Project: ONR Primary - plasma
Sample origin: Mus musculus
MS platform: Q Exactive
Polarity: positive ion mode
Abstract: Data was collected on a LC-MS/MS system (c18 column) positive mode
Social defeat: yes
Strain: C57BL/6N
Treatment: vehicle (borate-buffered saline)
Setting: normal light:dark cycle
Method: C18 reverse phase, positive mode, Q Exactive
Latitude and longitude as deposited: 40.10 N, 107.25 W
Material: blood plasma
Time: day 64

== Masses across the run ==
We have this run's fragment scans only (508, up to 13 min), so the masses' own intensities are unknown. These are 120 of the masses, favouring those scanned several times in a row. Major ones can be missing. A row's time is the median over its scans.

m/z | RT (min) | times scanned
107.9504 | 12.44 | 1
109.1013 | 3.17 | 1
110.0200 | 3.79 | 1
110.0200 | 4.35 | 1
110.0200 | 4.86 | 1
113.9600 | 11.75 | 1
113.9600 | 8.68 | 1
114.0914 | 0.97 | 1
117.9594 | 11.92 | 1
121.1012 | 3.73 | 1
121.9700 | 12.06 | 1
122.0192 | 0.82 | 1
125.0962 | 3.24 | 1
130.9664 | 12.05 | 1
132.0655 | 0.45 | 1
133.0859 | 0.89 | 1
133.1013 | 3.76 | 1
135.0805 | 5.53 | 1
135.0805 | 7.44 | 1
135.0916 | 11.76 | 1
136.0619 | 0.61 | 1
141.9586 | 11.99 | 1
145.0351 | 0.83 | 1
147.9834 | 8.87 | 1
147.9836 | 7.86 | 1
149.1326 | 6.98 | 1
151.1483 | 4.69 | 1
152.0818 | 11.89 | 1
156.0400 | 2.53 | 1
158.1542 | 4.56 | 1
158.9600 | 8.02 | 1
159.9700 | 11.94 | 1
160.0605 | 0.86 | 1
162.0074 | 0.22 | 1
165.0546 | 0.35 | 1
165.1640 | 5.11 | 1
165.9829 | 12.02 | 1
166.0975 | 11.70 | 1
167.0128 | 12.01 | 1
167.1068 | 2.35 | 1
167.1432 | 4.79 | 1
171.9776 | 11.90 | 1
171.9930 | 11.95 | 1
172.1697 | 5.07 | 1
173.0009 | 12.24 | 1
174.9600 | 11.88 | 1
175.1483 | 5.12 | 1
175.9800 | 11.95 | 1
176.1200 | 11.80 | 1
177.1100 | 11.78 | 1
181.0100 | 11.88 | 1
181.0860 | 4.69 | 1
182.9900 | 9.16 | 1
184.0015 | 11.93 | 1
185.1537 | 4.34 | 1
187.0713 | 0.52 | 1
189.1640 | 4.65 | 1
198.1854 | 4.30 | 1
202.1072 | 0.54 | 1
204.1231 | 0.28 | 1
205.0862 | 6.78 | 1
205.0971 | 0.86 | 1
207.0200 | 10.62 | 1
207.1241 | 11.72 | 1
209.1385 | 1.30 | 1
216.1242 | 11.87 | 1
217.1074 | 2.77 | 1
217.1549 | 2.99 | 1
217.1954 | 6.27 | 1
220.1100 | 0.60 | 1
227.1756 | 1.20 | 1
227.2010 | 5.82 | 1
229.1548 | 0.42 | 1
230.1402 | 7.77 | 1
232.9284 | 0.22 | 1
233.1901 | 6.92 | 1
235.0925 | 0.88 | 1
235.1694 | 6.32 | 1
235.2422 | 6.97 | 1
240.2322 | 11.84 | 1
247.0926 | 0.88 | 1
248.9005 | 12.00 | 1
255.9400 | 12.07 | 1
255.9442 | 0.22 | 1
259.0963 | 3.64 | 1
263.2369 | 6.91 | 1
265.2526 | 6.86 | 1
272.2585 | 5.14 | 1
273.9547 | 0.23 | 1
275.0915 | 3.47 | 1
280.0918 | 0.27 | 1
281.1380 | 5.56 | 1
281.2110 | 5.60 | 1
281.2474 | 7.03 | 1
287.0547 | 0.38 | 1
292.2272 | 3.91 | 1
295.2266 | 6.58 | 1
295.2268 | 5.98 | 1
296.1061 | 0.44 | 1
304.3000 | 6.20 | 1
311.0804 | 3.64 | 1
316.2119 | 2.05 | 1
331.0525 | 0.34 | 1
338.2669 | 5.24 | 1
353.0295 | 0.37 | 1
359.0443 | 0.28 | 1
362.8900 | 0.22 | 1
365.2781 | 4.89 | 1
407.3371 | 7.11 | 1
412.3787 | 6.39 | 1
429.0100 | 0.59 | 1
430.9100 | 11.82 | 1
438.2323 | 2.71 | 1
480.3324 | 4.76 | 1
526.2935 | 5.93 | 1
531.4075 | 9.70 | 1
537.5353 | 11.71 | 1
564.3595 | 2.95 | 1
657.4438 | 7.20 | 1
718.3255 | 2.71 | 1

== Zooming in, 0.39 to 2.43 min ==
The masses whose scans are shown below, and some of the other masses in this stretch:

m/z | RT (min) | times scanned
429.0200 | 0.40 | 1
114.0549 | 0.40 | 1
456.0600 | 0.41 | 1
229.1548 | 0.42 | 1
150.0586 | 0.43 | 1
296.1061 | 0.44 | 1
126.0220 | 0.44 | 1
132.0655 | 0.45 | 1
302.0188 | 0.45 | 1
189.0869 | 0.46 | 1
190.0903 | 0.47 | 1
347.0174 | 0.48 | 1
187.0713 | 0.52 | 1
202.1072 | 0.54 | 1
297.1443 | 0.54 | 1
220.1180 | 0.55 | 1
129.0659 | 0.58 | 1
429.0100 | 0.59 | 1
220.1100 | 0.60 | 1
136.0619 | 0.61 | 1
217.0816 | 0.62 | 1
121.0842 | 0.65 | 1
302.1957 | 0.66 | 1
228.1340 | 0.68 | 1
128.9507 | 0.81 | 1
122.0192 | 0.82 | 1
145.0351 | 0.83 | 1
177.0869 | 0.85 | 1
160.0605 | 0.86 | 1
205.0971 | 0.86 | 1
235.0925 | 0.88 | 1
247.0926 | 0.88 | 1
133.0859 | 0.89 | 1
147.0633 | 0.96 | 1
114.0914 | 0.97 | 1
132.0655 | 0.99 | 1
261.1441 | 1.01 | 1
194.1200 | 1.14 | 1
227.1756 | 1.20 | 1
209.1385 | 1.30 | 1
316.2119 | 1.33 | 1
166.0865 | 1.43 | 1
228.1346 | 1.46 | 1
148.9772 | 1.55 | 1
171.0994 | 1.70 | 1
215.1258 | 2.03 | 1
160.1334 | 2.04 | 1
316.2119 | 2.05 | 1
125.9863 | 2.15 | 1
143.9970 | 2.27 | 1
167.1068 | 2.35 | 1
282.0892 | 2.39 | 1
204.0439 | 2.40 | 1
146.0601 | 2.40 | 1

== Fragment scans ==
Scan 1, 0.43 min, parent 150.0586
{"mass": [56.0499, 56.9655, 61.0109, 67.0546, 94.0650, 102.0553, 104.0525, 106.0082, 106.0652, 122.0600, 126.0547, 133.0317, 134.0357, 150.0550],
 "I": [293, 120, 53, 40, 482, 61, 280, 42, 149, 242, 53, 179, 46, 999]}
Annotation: Losses from the precursor: NH3 to 133.0317, CH2O2 to 104.0525, CH4S to 102.0553. Low-mass fragments fit 102.0553 C4H8NO2+, 56.0499 C3H6N+.

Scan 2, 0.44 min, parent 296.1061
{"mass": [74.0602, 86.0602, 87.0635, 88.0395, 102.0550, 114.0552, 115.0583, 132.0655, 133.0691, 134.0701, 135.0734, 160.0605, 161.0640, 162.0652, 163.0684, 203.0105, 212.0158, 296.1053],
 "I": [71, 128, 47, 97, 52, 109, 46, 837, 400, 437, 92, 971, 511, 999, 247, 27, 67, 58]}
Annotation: Low-mass fragments fit 132.0655 C5H10NO3+, 114.0552 C5H8NO2+, 102.0550 C4H8NO2+, 88.0395 C3H6NO2+, 86.0602 C4H8NO+, 74.0602 C3H8NO+.

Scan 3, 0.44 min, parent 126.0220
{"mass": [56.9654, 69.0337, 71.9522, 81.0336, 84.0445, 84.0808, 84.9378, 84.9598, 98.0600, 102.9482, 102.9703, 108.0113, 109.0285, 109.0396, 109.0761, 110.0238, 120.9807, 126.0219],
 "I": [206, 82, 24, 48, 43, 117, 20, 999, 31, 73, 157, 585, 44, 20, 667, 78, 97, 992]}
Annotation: Taurine, NCCS(=O)(=O)O; C2H7NO3S, [M+H]+. No standard was run. Much of the strong signal is not assigned to this ion.

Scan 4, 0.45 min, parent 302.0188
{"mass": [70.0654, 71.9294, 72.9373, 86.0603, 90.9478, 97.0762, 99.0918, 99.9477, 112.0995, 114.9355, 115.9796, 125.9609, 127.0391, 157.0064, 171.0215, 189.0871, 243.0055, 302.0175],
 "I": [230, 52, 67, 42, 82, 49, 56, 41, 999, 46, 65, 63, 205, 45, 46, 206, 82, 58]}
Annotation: Low-mass fragments fit 127.0391 C6H7O3+, 99.0918 C5H11N2+, 70.0654 C4H8N+.

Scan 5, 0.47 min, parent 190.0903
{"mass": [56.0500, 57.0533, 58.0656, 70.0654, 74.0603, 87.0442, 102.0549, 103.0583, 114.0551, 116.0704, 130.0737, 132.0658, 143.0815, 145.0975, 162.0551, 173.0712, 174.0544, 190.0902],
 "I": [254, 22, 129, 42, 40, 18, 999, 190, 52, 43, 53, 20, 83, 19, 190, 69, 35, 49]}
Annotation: [M+H]+ of C7H12N2O4; best candidate, uncertain: 2-[3-(carboxymethyl)imidazolidin-1-yl]acetic acid, O=C(O)CN1CCN(CC(=O)O)C1. What was isolated is the M+1 isotope of that ion. (p = 0.58)

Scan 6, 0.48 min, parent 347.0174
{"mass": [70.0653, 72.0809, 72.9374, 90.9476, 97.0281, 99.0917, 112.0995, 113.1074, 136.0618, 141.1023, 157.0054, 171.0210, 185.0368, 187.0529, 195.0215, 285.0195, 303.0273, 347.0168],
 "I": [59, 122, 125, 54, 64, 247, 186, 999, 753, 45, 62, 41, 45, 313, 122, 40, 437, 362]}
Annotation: Reads as iron adduct ion (FeC10H15N2O8+). This scan alone may not settle the call. (p = 0.69)

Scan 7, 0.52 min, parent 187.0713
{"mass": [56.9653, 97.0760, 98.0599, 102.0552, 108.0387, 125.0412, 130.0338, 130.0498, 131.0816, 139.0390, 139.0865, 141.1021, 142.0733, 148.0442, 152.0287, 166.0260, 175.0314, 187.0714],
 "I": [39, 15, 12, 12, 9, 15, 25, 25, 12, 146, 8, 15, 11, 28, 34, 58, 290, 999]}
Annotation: Tentative composition C7H11N2O4+. The call may need more than this one scan.

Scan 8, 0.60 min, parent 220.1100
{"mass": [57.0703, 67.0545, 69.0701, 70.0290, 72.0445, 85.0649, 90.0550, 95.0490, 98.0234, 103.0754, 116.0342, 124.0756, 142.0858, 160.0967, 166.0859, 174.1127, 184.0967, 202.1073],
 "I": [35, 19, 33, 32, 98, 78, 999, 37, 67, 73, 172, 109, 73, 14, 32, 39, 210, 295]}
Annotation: Low-mass fragments fit 103.0754 C5H11O2+, 90.0550 C3H8NO2+, 85.0649 C5H9O+, 72.0445 C3H6NO+.

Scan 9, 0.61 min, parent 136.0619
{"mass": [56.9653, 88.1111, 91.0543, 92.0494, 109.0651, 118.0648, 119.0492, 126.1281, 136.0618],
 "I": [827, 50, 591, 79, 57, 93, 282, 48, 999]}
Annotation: Tentative composition C5H6N5+.

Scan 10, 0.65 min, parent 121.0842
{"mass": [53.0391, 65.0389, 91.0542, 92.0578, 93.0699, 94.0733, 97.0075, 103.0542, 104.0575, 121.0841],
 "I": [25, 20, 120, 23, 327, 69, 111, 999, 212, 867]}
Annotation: The ion is C8H10N+. What was isolated is the M+1 isotope of that ion. (p = 0.98)

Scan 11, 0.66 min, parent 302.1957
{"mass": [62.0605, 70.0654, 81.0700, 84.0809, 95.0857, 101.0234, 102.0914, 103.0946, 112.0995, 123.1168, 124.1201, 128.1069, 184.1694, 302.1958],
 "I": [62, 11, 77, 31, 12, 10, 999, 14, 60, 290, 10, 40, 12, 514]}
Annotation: [M+H]+ of C15H27NO5; best candidate, uncertain: CC1(C)CC(OC(=O)CCC(=O)O)CC(C)(C)N1CCO. (p = 0.65).
Peak assignments:
- 302.1958 C15H28NO5+ (precursor)
- 128.1069 C7H14NO+
- 123.1168 C9H15+
- 102.0914 C5H12NO+
- 81.0700 C6H9+
- 62.0605 C2H8NO+
Candidates for C15H27NO5 [M+H]+, with the chance of each:
- CC1(C)CC(OC(=O)CCC(=O)O)CC(C)(C)N1CCO 0.65
- CC1(C)CC(O)CC(C)(C)N1CCOC(=O)CCC(=O)O 0.05
- CCON1C(C)(C)CC(OC(=O)CCC(=O)O)CC1(C)C 0.04
- CC(O)N1C(C)(C)CC(OC(=O)CCC(=O)O)CC1(C)C 0.03
- not listed 0.23

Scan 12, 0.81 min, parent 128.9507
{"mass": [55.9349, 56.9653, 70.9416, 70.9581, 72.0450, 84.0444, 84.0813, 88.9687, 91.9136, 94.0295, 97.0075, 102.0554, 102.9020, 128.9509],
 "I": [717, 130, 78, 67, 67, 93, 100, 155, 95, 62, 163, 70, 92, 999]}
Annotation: Reads as inorganic or metal-containing ion. (p = 0.80)

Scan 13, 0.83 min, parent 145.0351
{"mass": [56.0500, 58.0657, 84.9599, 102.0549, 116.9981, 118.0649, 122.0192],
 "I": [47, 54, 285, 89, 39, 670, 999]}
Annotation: No confident match or formula.

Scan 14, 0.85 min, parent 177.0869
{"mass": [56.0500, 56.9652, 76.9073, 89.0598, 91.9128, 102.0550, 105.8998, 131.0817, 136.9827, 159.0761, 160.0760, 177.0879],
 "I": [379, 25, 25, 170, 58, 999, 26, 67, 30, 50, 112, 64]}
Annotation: [M+H]+ of C6H12N2O4; best candidate, uncertain: Ethylenediaminediacetic acid, O=C(O)CNCCNCC(=O)O. (p = 0.70). Likely class: Carboxylic acids and derivatives.
Peak assignments:
- 177.0879 C6H13N2O4+ (precursor)
- 159.0761 C6H11N2O3+
- 131.0817 C5H11N2O2+
- 102.0550 C4H8NO2+
- 89.0598 C4H9O2+
- 56.0500 C3H6N+
Candidates for C6H12N2O4 [M+H]+, with the chance of each:
- Ethylenediaminediacetic acid, O=C(O)CNCCNCC(=O)O 0.70
- 2-[2-aminoethyl(carboxymethyl)amino]acetic acid, NCCN(CC(=O)O)CC(=O)O 0.11
- not listed 0.19

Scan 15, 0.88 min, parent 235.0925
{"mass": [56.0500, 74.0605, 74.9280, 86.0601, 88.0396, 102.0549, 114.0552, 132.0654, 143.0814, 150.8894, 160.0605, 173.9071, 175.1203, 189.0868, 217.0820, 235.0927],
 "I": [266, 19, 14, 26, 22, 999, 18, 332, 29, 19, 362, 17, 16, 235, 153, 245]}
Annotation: [M+H]+ of C8H14N2O6, probably Ethylenediaminetriacetic acid, O=C(O)CNCCN(CC(=O)O)CC(=O)O. (p = 0.71). Likely class: Carboxylic acids and derivatives.
Peak assignments:
- 235.0927 C8H15N2O6+ (precursor)
- 217.0820 C8H13N2O5+
- 189.0868 C7H13N2O4+
- 160.0605 C6H10NO4+ (*CCN(CC(=O)O)CC(=O)O)
- 132.0654 C5H10NO3+
- 102.0549 C4H8NO2+ (*CCNCC(=O)O)
- 56.0500 C3H6N+
Candidates for C8H14N2O6 [M+H]+, with the chance of each:
- Ethylenediaminetriacetic acid, O=C(O)CNCCN(CC(=O)O)CC(=O)O 0.71
- not listed 0.29

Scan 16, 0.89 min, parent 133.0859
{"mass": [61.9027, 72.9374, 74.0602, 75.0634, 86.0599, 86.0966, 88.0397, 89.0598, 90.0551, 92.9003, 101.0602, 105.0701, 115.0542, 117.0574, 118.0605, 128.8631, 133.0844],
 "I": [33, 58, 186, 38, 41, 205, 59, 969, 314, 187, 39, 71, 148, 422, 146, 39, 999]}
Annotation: Low-mass fragments fit 90.0551 C3H8NO2+, 89.0598 C4H9O2+, 88.0397 C3H6NO2+, 74.0602 C3H8NO+.

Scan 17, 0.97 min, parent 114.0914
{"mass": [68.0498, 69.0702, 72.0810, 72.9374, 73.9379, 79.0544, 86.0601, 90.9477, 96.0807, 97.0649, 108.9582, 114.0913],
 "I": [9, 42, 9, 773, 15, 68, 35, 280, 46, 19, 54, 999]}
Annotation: Tentative composition C6H12NO+. Much of the strong signal is not assigned to this ion.

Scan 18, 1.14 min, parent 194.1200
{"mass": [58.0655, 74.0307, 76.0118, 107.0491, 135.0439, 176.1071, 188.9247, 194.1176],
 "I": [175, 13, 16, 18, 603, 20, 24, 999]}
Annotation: Likely formula C11H15NO2 ([M+H]+, ion C11H16NO2+). (p = 0.90).
Peak assignments:
- 194.1176 C11H16NO2+ (precursor)
- 135.0439 C8H7O2+
- 58.0655 C3H8N+
Candidates for C11H15NO2 [M+H]+, with the chance of each:
- Butyl 4-aminobenzoate, CCCCOC(=O)c1ccc(N)cc1 0.30
- pentyl pyridine-4-carboxylate, CCCCCOC(=O)c1ccncc1 0.07
- not listed 0.63

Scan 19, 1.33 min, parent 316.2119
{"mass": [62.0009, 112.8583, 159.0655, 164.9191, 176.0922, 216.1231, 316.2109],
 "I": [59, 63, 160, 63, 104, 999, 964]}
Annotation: [M+H]+ of C16H29NO5; best candidate, uncertain: COC(=O)CCC(=O)OCCN1C(C)(C)CC(O)CC1(C)C. (p = 0.62).
Peak assignments:
- 316.2109 C16H30NO5+ (precursor)
- 216.1231 C10H18NO4+
- 176.0922 C7H14NO4+
- 159.0655 C7H11O4+
Candidates for C16H29NO5 [M+H]+, with the chance of each:
- COC(=O)CCC(=O)OCCN1C(C)(C)CC(O)CC1(C)C 0.62
- C=C(CC(=O)OC)OOCCN1C(C)(C)CC(O)CC1(C)C 0.06
- COC(=O)CCC(=O)OCCN1C(C)(C)CCC(O)C1(C)C 0.03
- not listed 0.29

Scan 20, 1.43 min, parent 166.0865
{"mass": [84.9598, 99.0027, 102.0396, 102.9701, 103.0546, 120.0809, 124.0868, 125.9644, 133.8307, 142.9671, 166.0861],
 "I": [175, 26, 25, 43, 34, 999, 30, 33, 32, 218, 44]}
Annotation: Likely formula C9H11NO2 ([M+H]+, ion C9H12NO2+). This scan alone may not settle the call. (p = 0.91).
Peak assignments:
- 166.0861 C9H12NO2+ (precursor)
- 120.0809 C8H10N+

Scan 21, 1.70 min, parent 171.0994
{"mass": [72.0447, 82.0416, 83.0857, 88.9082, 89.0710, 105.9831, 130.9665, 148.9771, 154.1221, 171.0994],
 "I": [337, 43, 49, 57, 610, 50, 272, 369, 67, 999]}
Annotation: Unassigned.

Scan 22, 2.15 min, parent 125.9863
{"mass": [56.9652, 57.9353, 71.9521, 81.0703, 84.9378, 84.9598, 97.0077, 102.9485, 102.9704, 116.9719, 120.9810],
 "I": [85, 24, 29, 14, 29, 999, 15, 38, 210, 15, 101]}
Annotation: Reads as inorganic or metal-containing ion. (p = 0.80)

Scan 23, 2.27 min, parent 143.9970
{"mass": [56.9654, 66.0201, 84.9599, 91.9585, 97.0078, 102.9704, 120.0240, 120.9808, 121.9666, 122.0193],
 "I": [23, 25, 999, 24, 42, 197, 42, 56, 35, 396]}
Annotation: Reads as inorganic or metal-containing ion. This scan alone may not settle the call. (p = 0.78)

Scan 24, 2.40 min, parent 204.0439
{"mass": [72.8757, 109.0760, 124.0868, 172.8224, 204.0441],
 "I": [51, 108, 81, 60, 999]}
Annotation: The ion is C6H10N3O3S+. This scan alone may not settle the call. (p = 0.92).
Peak assignments:
- 204.0441 C6H10N3O3S+ (precursor)
- 124.0868 C6H10N3+
- 109.0760 C6H9N2+
Candidates for C6H9N3O3S [M+H]+, with the chance of each:
- (4-amino-2-methylpyrimidin-5-yl)methanesulfonic acid, Cc1ncc(CS(=O)(=O)O)c(N)n1 0.07
- O=S(=O)(O)CCNc1ncccn1 (in silico) 0.04
- 2,4,5-triaminobenzenesulfonic acid, Nc1cc(N)c(S(=O)(=O)O)cc1N 0.03
- not listed 0.86

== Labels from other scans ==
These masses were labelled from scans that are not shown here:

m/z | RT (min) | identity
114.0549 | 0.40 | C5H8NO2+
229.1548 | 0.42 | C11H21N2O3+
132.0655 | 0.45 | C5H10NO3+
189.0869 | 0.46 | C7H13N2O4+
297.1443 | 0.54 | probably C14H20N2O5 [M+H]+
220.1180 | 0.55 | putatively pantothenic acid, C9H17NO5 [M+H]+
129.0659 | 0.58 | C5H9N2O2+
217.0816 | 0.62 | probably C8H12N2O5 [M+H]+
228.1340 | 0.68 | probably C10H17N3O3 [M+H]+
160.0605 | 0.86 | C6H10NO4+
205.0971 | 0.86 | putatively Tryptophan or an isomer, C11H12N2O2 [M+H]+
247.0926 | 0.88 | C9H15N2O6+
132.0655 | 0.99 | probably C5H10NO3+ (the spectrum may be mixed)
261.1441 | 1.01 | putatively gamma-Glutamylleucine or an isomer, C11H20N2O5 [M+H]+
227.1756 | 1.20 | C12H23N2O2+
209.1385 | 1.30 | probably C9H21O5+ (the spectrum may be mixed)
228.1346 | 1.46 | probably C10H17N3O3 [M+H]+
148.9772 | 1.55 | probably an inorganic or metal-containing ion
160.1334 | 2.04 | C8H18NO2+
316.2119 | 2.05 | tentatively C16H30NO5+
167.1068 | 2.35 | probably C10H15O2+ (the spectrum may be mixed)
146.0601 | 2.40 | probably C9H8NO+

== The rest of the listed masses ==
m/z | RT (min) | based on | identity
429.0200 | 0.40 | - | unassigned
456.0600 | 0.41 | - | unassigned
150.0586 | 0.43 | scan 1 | unassigned
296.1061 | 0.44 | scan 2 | unassigned
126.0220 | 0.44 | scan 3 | likely Taurine, C2H7NO3S [M+H]+ (the spectrum may be mixed)
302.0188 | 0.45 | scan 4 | unassigned
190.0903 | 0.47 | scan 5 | perhaps an isotope peak of C7H13N2O4+
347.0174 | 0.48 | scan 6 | probably an iron adduct ion
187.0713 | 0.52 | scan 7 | tentatively C7H11N2O4+
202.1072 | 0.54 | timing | probably [M+H-H2O]+ of the molecule that gives 220.1180 (putatively pantothenic acid)
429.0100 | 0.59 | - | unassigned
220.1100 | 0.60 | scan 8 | unassigned
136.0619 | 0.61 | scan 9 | tentatively C5H6N5+
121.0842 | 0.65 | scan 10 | perhaps an isotope peak of C8H10N+
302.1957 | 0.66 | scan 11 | tentatively CC1(C)CC(OC(=O)CCC(=O)O)CC(C)(C)N1CCO, C15H27NO5 [M+H]+, usually a lab contaminant
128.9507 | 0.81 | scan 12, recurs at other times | probably an inorganic or metal-containing ion (perhaps background, or a peak's tail)
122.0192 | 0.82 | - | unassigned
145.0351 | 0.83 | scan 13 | unassigned
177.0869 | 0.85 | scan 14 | tentatively Ethylenediaminediacetic acid, C6H12N2O4 [M+H]+
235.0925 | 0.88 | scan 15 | likely Ethylenediaminetriacetic acid, C8H14N2O6 [M+H]+
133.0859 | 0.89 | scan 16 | unassigned
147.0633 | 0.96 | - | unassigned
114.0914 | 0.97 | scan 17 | tentatively C6H12NO+ (the spectrum may be mixed)
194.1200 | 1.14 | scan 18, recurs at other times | probably C11H15NO2 [M+H]+ (perhaps background, or a peak's tail)
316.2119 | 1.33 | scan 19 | tentatively COC(=O)CCC(=O)OCCN1C(C)(C)CC(O)CC1(C)C, C16H29NO5 [M+H]+, usually a lab contaminant
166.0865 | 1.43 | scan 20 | probably C9H11NO2 [M+H]+
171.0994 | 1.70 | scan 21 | unassigned
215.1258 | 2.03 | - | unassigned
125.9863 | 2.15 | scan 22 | probably an inorganic or metal-containing ion
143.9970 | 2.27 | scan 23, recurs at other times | probably an inorganic or metal-containing ion (perhaps background, or a peak's tail)
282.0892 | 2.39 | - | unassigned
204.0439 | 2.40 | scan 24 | probably C6H10N3O3S+

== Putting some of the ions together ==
- At 0.55 min, 2 masses probably come from one molecule, putatively pantothenic acid (C9H17NO5): 220.1180 [M+H]+ and 202.1072 [M+H-H2O]+.